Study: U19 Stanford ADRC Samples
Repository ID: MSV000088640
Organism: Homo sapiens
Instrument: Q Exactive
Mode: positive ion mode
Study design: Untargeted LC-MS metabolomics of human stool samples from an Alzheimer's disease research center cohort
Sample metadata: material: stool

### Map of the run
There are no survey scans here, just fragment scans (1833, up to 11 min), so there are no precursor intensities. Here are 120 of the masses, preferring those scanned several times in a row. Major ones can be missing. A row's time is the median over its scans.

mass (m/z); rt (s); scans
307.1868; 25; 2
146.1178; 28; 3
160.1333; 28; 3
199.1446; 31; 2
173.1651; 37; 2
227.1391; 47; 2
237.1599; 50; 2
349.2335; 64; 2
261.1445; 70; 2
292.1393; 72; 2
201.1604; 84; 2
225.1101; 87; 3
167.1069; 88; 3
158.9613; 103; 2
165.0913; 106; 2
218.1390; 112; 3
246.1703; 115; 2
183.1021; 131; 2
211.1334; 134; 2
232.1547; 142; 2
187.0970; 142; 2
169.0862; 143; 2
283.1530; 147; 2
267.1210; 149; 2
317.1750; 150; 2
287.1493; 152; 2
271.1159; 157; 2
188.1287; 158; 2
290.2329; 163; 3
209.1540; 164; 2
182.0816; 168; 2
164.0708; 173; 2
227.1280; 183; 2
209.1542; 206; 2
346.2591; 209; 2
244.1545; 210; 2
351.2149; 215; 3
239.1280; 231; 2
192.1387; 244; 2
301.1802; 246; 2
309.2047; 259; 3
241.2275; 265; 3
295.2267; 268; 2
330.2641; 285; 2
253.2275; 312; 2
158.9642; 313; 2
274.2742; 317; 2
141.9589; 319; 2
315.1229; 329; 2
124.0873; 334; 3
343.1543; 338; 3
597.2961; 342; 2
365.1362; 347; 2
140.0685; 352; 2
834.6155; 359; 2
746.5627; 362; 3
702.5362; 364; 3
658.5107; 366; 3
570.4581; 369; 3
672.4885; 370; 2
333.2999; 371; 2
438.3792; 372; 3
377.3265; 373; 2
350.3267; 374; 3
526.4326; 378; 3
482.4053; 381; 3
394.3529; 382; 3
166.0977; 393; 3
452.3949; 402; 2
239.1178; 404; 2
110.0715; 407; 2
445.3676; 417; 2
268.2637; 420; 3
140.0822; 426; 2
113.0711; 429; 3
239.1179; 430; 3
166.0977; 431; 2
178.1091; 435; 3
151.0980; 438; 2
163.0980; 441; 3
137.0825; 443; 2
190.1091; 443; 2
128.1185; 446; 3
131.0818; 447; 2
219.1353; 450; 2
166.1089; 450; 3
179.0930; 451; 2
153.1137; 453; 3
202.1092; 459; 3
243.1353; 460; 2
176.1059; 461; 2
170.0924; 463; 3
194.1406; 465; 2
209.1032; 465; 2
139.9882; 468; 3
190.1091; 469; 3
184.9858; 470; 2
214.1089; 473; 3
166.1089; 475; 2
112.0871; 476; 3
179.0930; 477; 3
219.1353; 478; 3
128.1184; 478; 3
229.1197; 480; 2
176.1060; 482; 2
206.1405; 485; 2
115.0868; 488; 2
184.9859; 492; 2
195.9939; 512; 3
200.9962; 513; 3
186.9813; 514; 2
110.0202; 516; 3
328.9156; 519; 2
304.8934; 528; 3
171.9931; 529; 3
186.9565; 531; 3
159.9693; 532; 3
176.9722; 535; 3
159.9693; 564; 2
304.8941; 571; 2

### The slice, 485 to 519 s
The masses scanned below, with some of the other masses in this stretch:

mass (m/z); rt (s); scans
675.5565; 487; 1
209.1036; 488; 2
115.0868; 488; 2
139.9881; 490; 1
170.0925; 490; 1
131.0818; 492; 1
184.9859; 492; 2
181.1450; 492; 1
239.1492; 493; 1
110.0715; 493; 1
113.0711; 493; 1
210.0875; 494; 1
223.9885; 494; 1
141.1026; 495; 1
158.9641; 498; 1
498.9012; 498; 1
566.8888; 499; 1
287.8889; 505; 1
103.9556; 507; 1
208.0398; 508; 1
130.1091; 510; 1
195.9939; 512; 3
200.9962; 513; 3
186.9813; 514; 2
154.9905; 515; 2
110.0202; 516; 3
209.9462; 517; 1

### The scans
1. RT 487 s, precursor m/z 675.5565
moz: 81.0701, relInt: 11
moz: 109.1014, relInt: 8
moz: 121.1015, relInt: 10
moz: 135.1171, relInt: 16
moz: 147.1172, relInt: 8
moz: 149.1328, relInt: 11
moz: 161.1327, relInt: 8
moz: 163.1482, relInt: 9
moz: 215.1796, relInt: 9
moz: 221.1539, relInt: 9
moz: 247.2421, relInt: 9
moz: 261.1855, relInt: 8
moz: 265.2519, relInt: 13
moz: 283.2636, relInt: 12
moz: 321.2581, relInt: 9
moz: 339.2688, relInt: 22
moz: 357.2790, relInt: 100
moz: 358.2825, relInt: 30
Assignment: Ion C42H75O6+, likely [M+H]+ of C42H74O6; structure open. Class: Steroids and steroid derivatives.
Annotated peaks: 81.0701: C6H9+ | 109.1014: C8H13+ | 121.1015: C9H13+ | 135.1171: C10H15+ | 147.1172: C11H15+ | 149.1328: C11H17+ | 161.1327: C12H17+ | 163.1482: C12H19+ | 215.1796: C16H23+ | 221.1539: C14H21O2+ | 247.2421: C18H31+ | 261.1855: C17H25O2+ | 265.2519: C18H33O+ | 283.2636: C18H35O2+ | 321.2581: C24H33+ | 339.2688: C24H35O+ | 357.2790: C24H37O2+
Ranked candidates for C42H74O6 [M+H]+: CCCCCCC(O)CCCCCCCCCCC(=O)OC1CCC2(C)C(CCC3C2CC(O)C2(C)C(C(C)CCC(=O)O)CCC32)C1 (in silico): 8% | CCCCCCC(O)CCCCCCCCCCC(=O)OC1CCC2(C)C(C1)CC(O)C1C2CCC2(C)C(C(C)CCC(=O)O)CCC12 (in silico): 6% | something else: 86%

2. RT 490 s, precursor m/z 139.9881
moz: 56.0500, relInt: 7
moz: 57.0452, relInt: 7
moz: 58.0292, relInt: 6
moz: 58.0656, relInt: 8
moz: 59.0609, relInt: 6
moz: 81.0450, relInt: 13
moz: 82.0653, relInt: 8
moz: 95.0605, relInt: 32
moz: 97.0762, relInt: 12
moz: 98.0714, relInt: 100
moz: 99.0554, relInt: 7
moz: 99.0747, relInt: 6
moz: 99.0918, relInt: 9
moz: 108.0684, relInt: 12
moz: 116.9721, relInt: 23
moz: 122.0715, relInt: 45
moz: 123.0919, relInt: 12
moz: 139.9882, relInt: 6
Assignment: Reads as inorganic or metal-containing ion. This scan alone may not settle the call.

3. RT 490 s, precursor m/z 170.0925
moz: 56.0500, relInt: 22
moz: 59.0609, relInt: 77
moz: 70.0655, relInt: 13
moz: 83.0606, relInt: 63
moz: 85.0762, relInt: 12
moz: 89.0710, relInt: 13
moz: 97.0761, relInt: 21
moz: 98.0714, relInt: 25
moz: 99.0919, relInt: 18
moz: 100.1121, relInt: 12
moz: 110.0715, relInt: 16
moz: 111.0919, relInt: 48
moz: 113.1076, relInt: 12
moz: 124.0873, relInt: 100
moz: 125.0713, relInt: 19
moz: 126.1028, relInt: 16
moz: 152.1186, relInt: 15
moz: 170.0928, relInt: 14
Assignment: Ion C7H12N3O2+, likely [M+H]+ of C7H11N3O2; structure open.
Annotated peaks: 56.0500: C3H6N+ | 59.0609: C2H7N2+ | 70.0655: C4H8N+ | 83.0606: C4H7N2+ (C3H5NO2 lost) | 85.0762: C4H9N2+ (C3H3NO2 lost) | 89.0710: C3H9N2O+ (C4H3NO lost) | 97.0761: C5H9N2+ (C2H3NO2 lost) | 98.0714: C4H8N3+ (C3H4O2 lost) | 99.0919: C5H11N2+ (C2HNO2 lost) | 110.0715: C5H8N3+ (C2H4O2 lost) | 111.0919: C6H11N2+ (CHNO2 lost) | 124.0873: C6H10N3+ (CH2O2 lost) | 125.0713: C6H9N2O+ (CH3NO lost) | 126.1028: C6H12N3+ (CO2 lost) | 170.0928: C7H12N3O2+ precursor
Ranked candidates: 1-Methyl-L-histidine, Cn1cnc(CC(N)C(=O)O)c1 as [M+H]+: 6% | 3-methylhistidine, C[n+]1c[nH]cc1CC(N)C(=O)O as [M+H]+: 6% | 2-(1H-imidazol-5-ylmethylamino)propanoic acid, CC(NCc1cnc[nH]1)C(=O)O as [M+H]+: 4% | something else: 84%

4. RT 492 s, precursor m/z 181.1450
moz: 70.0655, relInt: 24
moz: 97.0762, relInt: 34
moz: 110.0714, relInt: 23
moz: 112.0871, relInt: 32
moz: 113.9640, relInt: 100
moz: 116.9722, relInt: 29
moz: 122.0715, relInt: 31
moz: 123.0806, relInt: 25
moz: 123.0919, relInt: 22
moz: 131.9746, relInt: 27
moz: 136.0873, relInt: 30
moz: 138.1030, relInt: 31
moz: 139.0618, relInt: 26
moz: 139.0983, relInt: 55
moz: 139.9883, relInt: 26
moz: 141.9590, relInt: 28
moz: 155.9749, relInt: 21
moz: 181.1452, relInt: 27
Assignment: The ion is C9H17N4+. This scan alone may not settle the call.
Annotated peaks: 70.0655: C4H8N+ | 97.0762: C5H9N2+ (C4H8N2 lost) | 110.0714: C5H8N3+ (C4H9N lost) | 112.0871: C5H10N3+ (C4H7N lost) | 122.0715: C6H8N3+ (C3H9N lost) | 123.0919: C7H11N2+ (C2H6N2 lost) | 136.0873: C7H10N3+ (C2H7N lost) | 138.1030: C7H12N3+ (C2H5N lost) | 139.0983: C6H11N4+ (C3H6 lost) | 181.1452: C9H17N4+ precursor

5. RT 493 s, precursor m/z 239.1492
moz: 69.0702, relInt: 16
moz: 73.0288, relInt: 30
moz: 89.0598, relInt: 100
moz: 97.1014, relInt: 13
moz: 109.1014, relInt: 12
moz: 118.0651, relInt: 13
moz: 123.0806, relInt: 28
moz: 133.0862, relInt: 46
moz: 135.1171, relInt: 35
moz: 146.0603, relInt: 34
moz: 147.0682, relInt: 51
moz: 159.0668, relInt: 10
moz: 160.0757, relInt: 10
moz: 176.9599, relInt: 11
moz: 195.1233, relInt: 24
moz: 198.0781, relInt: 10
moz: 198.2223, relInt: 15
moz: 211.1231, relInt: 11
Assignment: [M+H]+ of C10H22O6; a weak lead is pentaethylene glycol, OCCOCCOCCOCCOCCO or something close to it.
Annotated peaks: 69.0702: C5H9+ | 73.0288: C3H5O2+ | 89.0598: C4H9O2+ | 97.1014: C7H13+ | 109.1014: C8H13+ | 123.0806: C8H11O+ | 133.0862: C6H13O3+ | 195.1233: C8H19O5+ (C2H4O lost)
Ranked candidates for C10H22O6 [M+H]+: pentaethylene glycol, OCCOCCOCCOCCOCCO: 43% | 4-[2-[2-(2-hydroxyethoxy)ethoxy]ethoxy]butane-1,3-diol, OCCOCCOCCOCC(O)CCO: 5% | something else: 52%

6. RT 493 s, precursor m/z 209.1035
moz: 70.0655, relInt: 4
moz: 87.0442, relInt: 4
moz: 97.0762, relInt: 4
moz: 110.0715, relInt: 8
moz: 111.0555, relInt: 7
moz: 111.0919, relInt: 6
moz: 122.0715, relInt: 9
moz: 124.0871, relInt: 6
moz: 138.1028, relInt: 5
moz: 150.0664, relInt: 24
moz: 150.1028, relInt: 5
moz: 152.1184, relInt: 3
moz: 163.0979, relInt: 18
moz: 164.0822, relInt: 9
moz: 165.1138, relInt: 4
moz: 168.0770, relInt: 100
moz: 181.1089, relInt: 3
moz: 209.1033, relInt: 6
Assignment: Tentative composition C9H13N4O2+.
Annotated peaks: 87.0442: C4H7O2+ | 97.0762: C5H9N2+ | 110.0715: C5H8N3+ (C4H5NO2 lost) | 111.0555: C5H7N2O+ (C4H6N2O lost) | 111.0919: C6H11N2+ (C3H2N2O2 lost) | 122.0715: C6H8N3+ (C3H5NO2 lost) | 124.0871: C6H10N3+ (C3H3NO2 lost) | 138.1028: C7H12N3+ (C2HNO2 lost) | 150.0664: C7H8N3O+ (C2H5NO lost) | 150.1028: C8H12N3+ (CHNO2 lost) | 163.0979: C8H11N4+ (CH2O2 lost) | 164.0822: C8H10N3O+ (CH3NO lost) | 168.0770: C7H10N3O2+ (C2H3N lost) | 209.1033: C9H13N4O2+ precursor

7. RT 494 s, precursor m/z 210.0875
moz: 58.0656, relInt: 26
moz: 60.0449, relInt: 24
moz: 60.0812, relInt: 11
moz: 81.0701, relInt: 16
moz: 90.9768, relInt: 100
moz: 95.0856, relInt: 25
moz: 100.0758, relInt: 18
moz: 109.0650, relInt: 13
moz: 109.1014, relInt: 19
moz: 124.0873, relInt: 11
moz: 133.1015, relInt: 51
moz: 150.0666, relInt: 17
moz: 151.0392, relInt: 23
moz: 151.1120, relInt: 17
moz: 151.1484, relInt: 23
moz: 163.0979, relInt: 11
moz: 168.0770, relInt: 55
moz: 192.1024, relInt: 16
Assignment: The ion is C9H12N3O3+. This scan alone may not settle the call.

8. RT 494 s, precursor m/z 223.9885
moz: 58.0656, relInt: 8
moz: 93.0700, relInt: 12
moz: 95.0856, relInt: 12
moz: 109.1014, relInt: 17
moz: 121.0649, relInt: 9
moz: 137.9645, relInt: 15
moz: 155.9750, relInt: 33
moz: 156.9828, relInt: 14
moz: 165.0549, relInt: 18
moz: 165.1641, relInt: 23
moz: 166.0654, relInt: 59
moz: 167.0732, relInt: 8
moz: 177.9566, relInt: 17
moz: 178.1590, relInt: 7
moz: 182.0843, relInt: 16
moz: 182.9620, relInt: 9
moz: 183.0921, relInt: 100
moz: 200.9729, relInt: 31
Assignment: Reads as inorganic or metal-containing ion. This scan alone may not settle the call.

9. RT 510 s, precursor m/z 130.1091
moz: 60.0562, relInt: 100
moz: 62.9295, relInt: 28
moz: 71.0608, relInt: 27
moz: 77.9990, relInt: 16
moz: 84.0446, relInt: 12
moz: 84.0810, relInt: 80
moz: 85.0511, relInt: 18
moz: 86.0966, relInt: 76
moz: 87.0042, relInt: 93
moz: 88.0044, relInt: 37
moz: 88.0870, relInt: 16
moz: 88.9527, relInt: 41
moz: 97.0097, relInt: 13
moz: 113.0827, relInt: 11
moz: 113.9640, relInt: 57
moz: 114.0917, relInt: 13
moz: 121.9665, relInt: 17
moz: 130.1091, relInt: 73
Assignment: Ion C4H12N5+, likely [M+H]+ of C4H11N5; structure open. Some main peaks are unassigned, so the spectrum may be mixed.

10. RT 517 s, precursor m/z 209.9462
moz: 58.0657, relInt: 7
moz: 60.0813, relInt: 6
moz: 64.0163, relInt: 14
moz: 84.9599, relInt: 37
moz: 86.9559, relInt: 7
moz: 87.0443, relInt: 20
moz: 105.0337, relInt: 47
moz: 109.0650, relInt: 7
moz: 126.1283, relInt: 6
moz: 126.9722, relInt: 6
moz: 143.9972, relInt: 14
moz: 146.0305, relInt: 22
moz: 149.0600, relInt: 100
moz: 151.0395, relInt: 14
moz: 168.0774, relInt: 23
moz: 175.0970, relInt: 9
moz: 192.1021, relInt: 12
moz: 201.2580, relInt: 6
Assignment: No confident match or formula.

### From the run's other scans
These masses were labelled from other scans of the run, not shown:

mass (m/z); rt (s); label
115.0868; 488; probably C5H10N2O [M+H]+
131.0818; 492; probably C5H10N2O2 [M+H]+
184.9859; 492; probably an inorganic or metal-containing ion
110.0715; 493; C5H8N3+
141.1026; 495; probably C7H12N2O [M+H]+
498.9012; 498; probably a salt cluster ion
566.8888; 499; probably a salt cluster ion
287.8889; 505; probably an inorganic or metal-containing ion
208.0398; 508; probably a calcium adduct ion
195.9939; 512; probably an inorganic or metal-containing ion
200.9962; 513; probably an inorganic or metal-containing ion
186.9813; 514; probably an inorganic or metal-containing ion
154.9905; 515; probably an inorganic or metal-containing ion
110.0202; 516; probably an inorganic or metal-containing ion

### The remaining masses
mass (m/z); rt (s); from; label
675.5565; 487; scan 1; probably C42H74O6 [M+H]+
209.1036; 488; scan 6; tentatively C9H13N4O2+
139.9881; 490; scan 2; probably an inorganic or metal-containing ion
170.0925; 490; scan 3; probably C7H11N3O2 [M+H]+
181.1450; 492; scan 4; probably C9H17N4+
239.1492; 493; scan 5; tentatively pentaethylene glycol or an isomer, C10H22O6 [M+H]+, usually a lab contaminant
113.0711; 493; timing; probably [M+H-H2O]+ of the molecule that gives 131.0818 (C5H10N2O2)
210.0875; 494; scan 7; probably C9H12N3O3+
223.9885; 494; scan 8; probably an inorganic or metal-containing ion
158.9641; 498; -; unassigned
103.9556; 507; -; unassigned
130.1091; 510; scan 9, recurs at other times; probably C4H11N5 [M+H]+ (the spectrum may be mixed) (perhaps background, or a peak's tail)
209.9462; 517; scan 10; unassigned

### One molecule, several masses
- At 492 s, 2 masses probably come from one molecule, C5H10N2O2: 131.0818 [M+H]+ and 113.0711 [M+H-H2O]+.